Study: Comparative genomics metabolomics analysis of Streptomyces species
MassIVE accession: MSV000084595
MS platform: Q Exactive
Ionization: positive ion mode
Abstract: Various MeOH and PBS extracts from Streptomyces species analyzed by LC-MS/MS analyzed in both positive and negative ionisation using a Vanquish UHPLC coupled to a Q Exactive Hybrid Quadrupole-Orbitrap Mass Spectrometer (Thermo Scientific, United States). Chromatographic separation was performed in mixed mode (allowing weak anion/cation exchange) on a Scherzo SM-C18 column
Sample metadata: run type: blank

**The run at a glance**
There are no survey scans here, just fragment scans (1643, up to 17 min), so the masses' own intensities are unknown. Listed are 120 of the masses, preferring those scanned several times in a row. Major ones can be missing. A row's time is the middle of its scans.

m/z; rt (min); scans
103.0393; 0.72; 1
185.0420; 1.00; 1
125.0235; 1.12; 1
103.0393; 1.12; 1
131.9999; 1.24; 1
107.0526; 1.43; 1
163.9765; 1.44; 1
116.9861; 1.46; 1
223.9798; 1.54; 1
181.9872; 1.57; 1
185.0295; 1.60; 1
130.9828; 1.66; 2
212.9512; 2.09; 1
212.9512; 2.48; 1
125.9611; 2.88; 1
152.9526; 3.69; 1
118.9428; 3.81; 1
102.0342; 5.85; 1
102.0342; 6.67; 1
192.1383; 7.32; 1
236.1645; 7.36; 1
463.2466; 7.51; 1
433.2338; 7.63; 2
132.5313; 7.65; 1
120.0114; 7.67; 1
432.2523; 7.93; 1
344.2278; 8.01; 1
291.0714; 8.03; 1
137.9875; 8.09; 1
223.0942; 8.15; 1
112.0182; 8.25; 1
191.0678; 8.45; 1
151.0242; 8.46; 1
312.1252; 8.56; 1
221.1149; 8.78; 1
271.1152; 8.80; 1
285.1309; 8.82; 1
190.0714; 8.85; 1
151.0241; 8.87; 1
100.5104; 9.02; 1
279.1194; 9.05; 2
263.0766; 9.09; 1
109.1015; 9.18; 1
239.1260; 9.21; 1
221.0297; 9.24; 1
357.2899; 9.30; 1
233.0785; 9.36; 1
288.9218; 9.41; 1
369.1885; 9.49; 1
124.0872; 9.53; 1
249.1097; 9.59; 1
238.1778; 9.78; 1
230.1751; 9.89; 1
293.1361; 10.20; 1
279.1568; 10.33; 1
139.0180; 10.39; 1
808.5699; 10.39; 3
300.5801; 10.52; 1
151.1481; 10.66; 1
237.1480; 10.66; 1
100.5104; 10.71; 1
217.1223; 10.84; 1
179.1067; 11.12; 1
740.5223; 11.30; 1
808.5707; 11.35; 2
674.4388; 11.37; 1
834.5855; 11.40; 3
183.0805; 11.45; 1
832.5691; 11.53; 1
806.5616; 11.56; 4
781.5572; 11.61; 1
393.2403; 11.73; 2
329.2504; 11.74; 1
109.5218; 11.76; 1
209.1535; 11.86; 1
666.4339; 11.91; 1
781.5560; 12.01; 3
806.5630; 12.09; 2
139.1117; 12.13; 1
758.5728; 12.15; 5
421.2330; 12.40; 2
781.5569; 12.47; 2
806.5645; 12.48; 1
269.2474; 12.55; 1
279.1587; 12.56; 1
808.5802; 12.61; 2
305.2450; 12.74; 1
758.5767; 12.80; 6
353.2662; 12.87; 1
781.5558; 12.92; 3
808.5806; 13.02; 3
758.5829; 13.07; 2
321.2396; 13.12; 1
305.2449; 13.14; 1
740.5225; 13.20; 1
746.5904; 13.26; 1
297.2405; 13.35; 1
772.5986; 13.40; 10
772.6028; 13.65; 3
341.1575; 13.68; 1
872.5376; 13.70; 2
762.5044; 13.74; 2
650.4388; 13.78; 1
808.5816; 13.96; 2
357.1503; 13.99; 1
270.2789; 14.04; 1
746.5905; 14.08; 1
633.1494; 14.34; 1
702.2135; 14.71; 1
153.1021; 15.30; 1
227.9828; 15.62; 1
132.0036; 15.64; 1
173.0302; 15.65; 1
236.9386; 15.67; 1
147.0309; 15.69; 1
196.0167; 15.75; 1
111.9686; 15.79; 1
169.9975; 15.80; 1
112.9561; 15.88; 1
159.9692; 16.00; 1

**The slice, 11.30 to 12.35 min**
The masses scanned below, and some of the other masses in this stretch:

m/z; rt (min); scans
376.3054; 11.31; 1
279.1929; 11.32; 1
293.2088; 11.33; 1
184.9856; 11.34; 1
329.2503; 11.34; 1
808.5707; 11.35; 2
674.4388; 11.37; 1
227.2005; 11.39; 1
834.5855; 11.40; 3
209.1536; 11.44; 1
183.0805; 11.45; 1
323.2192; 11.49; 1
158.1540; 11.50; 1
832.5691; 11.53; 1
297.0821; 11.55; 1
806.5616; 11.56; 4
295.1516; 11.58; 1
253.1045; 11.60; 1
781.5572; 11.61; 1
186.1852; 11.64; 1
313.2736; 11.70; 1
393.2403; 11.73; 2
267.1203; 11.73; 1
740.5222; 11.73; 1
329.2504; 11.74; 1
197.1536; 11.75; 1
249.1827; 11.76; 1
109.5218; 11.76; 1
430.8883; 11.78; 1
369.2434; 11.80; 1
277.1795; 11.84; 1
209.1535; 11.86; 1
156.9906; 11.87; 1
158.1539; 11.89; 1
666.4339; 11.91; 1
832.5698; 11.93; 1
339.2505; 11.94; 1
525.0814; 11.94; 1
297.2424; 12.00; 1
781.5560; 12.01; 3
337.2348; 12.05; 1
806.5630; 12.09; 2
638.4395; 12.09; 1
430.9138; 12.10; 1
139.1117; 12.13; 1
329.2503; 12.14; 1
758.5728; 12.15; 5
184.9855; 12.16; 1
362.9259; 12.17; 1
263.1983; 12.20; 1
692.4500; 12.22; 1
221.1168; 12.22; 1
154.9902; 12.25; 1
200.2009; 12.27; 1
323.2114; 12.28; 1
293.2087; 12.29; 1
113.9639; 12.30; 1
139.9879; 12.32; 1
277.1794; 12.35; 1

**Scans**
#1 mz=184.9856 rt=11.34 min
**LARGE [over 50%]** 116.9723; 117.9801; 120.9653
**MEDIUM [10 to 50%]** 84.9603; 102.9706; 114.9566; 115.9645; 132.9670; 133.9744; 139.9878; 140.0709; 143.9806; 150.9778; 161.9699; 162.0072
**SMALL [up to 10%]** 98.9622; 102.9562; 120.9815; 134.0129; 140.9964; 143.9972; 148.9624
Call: Reads as inorganic or metal-containing ion.

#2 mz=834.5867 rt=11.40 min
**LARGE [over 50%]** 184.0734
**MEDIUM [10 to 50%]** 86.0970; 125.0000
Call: Tentatively the lipid PC 36:2;O3 (C44H84NO11P, [M+H]+).
Fragment ions:
  184.0734: C5H15NO4P+
  125.0000: C2H6O4P+
  86.0970: C5H12N+

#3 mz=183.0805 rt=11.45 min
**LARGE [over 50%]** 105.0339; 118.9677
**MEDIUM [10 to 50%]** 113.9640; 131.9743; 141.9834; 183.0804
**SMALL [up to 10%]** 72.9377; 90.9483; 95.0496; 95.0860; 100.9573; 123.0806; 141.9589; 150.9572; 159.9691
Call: Likely Benzophenone, O=C(c1ccccc1)c1ccccc1 (C13H10O, [M+H]+). Much of the strong signal is not assigned to this ion.

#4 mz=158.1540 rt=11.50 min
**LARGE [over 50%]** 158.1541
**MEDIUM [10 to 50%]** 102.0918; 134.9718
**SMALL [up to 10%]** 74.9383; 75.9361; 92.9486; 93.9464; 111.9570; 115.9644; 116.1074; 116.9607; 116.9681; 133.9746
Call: C9H20NO+; most likely C9H19NO as [M+H]+. No structure assigned.
Chance of each structure for C9H19NO [M+H]+:
  0.19 N,N-dibutylformamide, CCCCN(C=O)CCCC
  0.05 N-(2-methylpropyl)pentanamide, CCCCC(=O)NCC(C)C
  0.76 none of these
Fragment ions:
  158.1541: C9H20NO+ precursor
  116.1074: C6H14NO+ (C3H6 lost)
  102.0918: C5H12NO+ (C4H8 lost)

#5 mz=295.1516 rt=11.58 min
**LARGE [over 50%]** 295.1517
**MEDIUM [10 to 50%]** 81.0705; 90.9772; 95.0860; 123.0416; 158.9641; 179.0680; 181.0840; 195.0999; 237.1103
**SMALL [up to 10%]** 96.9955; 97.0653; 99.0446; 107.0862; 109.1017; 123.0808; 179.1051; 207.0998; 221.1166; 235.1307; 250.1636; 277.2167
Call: Best ion formula, uncertain: C14H24NaO5+.
Fragment ions:
  295.1517: C14H24NaO5+ precursor
  237.1103: C11H18NaO4+ (C3H6O lost)
  235.1307: C12H20NaO3+ (C2H4O2 lost)
  221.1166: C11H18NaO3+ (C3H6O2 lost)
  207.0998: C10H16NaO3+ (C4H8O2 lost)
  195.0999: C9H16NaO3+
  181.0840: C8H14NaO3+
  179.1051: C9H16NaO2+
  179.0680: C8H12NaO3+
  123.0808: C8H11O+
  123.0416: C5H8NaO2+
  109.1017: C8H13+
  107.0862: C8H11+
  99.0446: C5H7O2+
  97.0653: C6H9O+
  95.0860: C7H11+
  81.0705: C6H9+

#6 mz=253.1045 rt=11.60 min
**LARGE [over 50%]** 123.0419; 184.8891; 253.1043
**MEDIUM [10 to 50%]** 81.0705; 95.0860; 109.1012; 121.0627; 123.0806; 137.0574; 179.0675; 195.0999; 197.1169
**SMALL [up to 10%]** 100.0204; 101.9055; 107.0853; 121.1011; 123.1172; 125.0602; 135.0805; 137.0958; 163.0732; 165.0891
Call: C11H18NaO5+; most likely C11H18O5 as [M+Na]+. No structure assigned.
Fragment ions:
  253.1043: C11H18NaO5+ precursor
  195.0999: C9H16NaO3+ (C2H2O2 lost)
  165.0891: C8H14NaO2+ (C3H4O3 lost)
  163.0732: C8H12NaO2+ (C3H6O3 lost)
  137.0958: C9H13O+
  137.0574: C6H10NaO2+
  135.0805: C9H11O+
  125.0602: C7H9O2+
  123.1172: C9H15+
  123.0806: C8H11O+
  123.0419: C5H8NaO2+
  121.1011: C9H13+
  121.0627: C6H10NaO+
  109.1012: C8H13+
  107.0853: C8H11+
  95.0860: C7H11+
  81.0705: C6H9+

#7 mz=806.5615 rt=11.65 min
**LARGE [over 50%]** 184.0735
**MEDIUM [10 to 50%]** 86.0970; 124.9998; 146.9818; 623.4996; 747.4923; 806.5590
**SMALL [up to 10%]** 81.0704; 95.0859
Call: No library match. Formula: undetermined. Losses from the precursor: C3H9N to 747.4923.

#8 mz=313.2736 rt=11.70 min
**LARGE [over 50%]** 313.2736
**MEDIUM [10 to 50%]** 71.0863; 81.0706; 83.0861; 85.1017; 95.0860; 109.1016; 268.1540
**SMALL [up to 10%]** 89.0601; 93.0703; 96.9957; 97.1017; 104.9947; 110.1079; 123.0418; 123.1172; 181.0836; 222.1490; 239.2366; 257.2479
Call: Probably MG 16:0, C19H38O4, as [M+H-H2O]+.
Fragment ions:
  313.2736: C19H37O3+ precursor
  257.2479: C16H33O2+ (C3H4O lost)
  123.1172: C9H15+
  109.1016: C8H13+
  97.1017: C7H13+
  95.0860: C7H11+
  93.0703: C7H9+
  85.1017: C6H13+
  83.0861: C6H11+
  81.0706: C6H9+
  71.0863: C5H11+

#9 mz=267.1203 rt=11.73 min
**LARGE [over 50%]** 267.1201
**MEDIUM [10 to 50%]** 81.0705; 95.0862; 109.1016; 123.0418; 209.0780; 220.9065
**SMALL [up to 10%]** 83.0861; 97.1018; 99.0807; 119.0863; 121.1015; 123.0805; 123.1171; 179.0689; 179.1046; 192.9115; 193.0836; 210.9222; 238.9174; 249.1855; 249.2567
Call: C12H20NaO5+; most likely C12H20O5 as [M+Na]+. No structure assigned.
Fragment ions:
  267.1201: C12H20NaO5+ precursor
  193.0836: C9H14NaO3+ (C3H6O2 lost)
  179.1046: C9H16NaO2+ (C3H4O3 lost)
  179.0689: C8H12NaO3+ (C4H8O2 lost)
  123.1171: C9H15+
  123.0805: C8H11O+
  123.0418: C5H8NaO2+
  121.1015: C9H13+
  119.0863: C9H11+
  109.1016: C8H13+
  99.0807: C6H11O+
  97.1018: C7H13+
  95.0862: C7H11+
  83.0861: C6H11+
  81.0705: C6H9+

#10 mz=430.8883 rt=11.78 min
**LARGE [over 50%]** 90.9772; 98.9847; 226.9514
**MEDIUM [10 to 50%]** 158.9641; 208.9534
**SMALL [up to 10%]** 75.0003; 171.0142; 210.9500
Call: Reads as inorganic or metal-containing ion.

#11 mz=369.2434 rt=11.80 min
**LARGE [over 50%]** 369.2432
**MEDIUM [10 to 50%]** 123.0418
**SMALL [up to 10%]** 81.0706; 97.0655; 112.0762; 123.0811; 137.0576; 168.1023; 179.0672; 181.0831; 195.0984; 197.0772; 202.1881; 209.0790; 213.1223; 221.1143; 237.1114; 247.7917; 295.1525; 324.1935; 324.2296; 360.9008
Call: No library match. Formula: undetermined.

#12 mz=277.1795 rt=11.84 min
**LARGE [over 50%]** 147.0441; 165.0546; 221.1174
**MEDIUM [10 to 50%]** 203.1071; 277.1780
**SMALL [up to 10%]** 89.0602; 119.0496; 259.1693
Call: Tentatively 3,5-Di-tert-butyl-4-hydroxycinnamic acid, (E)-, CC(C)(C)c1cc(C=CC(=O)O)cc(C(C)(C)C)c1O (C17H24O3, [M+H]+).
Chance of each structure for C17H24O3 [M+H]+:
  0.69 3,5-Di-tert-butyl-4-hydroxycinnamic acid, (E)-, CC(C)(C)c1cc(C=CC(=O)O)cc(C(C)(C)C)c1O
  0.04 6,8-ditert-butyl-2-hydroxy-2,3-dihydrochromen-4-one, CC(C)(C)c1cc2c(c(C(C)(C)C)c1)OC(O)CC2=O
  0.27 none of these
Fragment ions:
  277.1780: C17H25O3+ precursor
  259.1693: C17H23O2+ (H2O lost)
  221.1174: C13H17O3+ (C4H8 lost)
  203.1071: C13H15O2+ (C4H10O lost)
  165.0546: C9H9O3+
  147.0441: C9H7O2+
  119.0496: C8H7O+

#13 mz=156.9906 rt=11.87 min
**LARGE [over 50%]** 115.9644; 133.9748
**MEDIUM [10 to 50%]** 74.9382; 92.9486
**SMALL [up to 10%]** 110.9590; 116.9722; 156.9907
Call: Reads as inorganic or metal-containing ion.

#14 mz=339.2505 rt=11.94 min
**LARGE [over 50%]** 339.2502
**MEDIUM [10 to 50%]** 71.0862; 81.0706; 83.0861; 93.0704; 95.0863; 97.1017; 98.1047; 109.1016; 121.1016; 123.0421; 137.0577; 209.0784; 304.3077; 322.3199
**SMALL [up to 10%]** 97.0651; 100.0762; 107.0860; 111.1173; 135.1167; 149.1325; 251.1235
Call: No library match. Formula: undetermined.

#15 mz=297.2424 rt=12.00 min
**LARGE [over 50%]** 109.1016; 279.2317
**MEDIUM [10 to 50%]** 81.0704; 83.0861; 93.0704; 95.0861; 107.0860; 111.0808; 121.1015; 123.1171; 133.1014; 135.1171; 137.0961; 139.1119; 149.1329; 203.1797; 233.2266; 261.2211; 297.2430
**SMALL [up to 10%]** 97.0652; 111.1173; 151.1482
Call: The ion is C18H33O3+.
Fragment ions:
  297.2430: C18H33O3+ precursor
  233.2266: C17H29+ (CH2O2 + H2O lost)
  203.1797: C15H23+
  151.1482: C11H19+
  149.1329: C11H17+
  139.1119: C9H15O+
  137.0961: C9H13O+
  135.1171: C10H15+
  133.1014: C10H13+
  123.1171: C9H15+
  121.1015: C9H13+
  111.1173: C8H15+
  111.0808: C7H11O+
  109.1016: C8H13+
  107.0860: C8H11+
  97.0652: C6H9O+
  95.0861: C7H11+
  93.0704: C7H9+
  83.0861: C6H11+
  81.0704: C6H9+

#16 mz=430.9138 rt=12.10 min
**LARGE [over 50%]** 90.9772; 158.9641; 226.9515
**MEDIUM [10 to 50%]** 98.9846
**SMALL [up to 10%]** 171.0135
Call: Reads as salt cluster ion.

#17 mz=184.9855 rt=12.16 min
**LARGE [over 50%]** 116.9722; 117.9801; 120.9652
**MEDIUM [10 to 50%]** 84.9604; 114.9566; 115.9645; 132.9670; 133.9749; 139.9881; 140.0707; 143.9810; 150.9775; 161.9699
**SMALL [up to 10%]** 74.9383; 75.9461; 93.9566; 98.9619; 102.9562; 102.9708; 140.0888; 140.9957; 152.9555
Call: Reads as inorganic or metal-containing ion.

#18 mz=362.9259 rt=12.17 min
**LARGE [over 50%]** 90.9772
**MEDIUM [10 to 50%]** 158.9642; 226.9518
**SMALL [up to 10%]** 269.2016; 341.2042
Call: Reads as salt cluster ion.

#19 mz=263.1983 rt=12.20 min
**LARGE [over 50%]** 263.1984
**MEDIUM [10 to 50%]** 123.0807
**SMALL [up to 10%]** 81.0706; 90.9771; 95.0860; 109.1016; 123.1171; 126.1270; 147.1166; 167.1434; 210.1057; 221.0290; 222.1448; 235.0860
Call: Best ion formula, uncertain: C13H23N6+. This spectrum alone may not be enough to confirm it.

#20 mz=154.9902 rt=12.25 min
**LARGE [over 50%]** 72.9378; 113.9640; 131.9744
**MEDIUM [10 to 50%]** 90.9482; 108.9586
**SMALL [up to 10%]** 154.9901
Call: Reads as inorganic or metal-containing ion.

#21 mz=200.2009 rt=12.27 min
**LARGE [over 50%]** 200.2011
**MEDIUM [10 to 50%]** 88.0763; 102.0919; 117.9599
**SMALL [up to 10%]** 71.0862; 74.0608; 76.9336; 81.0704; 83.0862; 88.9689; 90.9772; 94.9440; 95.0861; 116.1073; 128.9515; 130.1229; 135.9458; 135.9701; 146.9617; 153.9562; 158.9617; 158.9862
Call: C12H26NO+; most likely C12H25NO as [M+H]+. No structure assigned. A better scan would help confirm this.
Fragment ions:
  200.2011: C12H26NO+ precursor
  130.1229: C7H16NO+ (C5H10 lost)
  116.1073: C6H14NO+ (C6H12 lost)
  102.0919: C5H12NO+ (C7H14 lost)
  95.0861: C7H11+
  88.0763: C4H10NO+
  83.0862: C6H11+
  81.0704: C6H9+
  74.0608: C3H8NO+
  71.0862: C5H11+

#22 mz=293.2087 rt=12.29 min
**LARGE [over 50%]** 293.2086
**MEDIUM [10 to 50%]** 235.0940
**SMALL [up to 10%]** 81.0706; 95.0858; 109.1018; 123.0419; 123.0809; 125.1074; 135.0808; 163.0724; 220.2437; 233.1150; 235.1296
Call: The ion is C16H30NaO3+. This ion alone may not settle the call.

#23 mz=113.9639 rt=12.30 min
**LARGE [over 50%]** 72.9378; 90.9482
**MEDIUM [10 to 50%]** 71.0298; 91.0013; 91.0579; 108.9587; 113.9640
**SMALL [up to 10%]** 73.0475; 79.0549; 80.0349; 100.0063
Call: Likely iron adduct ion: FeC2H4NO+.

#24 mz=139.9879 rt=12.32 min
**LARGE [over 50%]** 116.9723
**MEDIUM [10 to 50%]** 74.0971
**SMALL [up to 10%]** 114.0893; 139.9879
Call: Reads as inorganic or metal-containing ion.

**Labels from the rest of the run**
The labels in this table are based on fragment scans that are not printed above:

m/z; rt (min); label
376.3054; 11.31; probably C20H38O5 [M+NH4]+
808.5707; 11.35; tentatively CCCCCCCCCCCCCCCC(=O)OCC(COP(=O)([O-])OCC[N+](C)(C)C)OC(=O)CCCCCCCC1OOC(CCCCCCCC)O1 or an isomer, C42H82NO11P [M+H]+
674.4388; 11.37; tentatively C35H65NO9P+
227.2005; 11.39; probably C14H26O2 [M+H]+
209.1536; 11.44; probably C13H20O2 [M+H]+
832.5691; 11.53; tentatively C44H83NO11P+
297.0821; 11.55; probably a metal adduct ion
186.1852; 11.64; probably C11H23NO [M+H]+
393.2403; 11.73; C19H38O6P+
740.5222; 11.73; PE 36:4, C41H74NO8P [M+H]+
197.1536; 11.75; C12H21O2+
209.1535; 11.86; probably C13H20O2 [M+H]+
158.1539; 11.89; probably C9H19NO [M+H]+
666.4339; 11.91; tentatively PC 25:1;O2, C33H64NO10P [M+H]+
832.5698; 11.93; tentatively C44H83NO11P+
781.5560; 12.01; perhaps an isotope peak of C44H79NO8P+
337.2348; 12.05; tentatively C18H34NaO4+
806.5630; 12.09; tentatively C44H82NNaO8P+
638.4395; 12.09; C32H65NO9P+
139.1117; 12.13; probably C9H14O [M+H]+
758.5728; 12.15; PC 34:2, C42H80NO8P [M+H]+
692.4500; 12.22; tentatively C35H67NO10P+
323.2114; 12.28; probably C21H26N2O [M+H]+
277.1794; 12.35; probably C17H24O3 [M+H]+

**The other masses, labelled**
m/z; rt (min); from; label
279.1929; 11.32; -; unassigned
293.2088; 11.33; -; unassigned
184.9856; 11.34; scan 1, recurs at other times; probably an inorganic or metal-containing ion (perhaps background, or a peak's tail)
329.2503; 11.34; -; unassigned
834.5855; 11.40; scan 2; tentatively PC 36:2;O3, C44H84NO11P [M+H]+
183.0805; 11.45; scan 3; likely Benzophenone, C13H10O [M+H]+ (the spectrum may be mixed), usually a lab contaminant
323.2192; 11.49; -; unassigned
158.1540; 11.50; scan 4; probably C9H19NO [M+H]+
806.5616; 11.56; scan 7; unassigned
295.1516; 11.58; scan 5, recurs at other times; tentatively C14H24NaO5+ (perhaps background, or a peak's tail)
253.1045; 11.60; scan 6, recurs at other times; probably C11H18O5 [M+Na]+ (perhaps background, or a peak's tail)
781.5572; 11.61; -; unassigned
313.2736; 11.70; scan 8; likely MG 16:0, C19H38O4 [M+H-H2O]+
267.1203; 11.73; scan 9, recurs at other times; probably C12H20O5 [M+Na]+ (perhaps background, or a peak's tail)
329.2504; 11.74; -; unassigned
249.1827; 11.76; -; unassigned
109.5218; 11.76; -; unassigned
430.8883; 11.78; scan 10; probably an inorganic or metal-containing ion
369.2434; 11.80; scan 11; unassigned
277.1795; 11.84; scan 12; tentatively 3,5-Di-tert-butyl-4-hydroxycinnamic acid, (E)-, C17H24O3 [M+H]+, usually a lab contaminant
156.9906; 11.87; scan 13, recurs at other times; probably an inorganic or metal-containing ion (perhaps background, or a peak's tail)
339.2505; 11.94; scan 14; unassigned
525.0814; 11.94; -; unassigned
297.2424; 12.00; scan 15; C18H33O3+
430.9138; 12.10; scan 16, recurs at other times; probably a salt cluster ion (perhaps background, or a peak's tail)
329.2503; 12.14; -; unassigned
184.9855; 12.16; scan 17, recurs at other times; probably an inorganic or metal-containing ion (perhaps background, or a peak's tail)
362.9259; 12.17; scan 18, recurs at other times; probably a salt cluster ion (perhaps background, or a peak's tail)
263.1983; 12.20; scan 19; tentatively C13H23N6+
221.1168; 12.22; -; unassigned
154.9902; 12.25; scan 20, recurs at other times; probably an inorganic or metal-containing ion (perhaps background, or a peak's tail)
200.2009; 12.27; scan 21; probably C12H25NO [M+H]+
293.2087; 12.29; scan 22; probably C16H30NaO3+
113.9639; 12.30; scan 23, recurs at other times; probably an iron adduct ion (perhaps background, or a peak's tail)
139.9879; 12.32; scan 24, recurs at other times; probably an inorganic or metal-containing ion (perhaps background, or a peak's tail)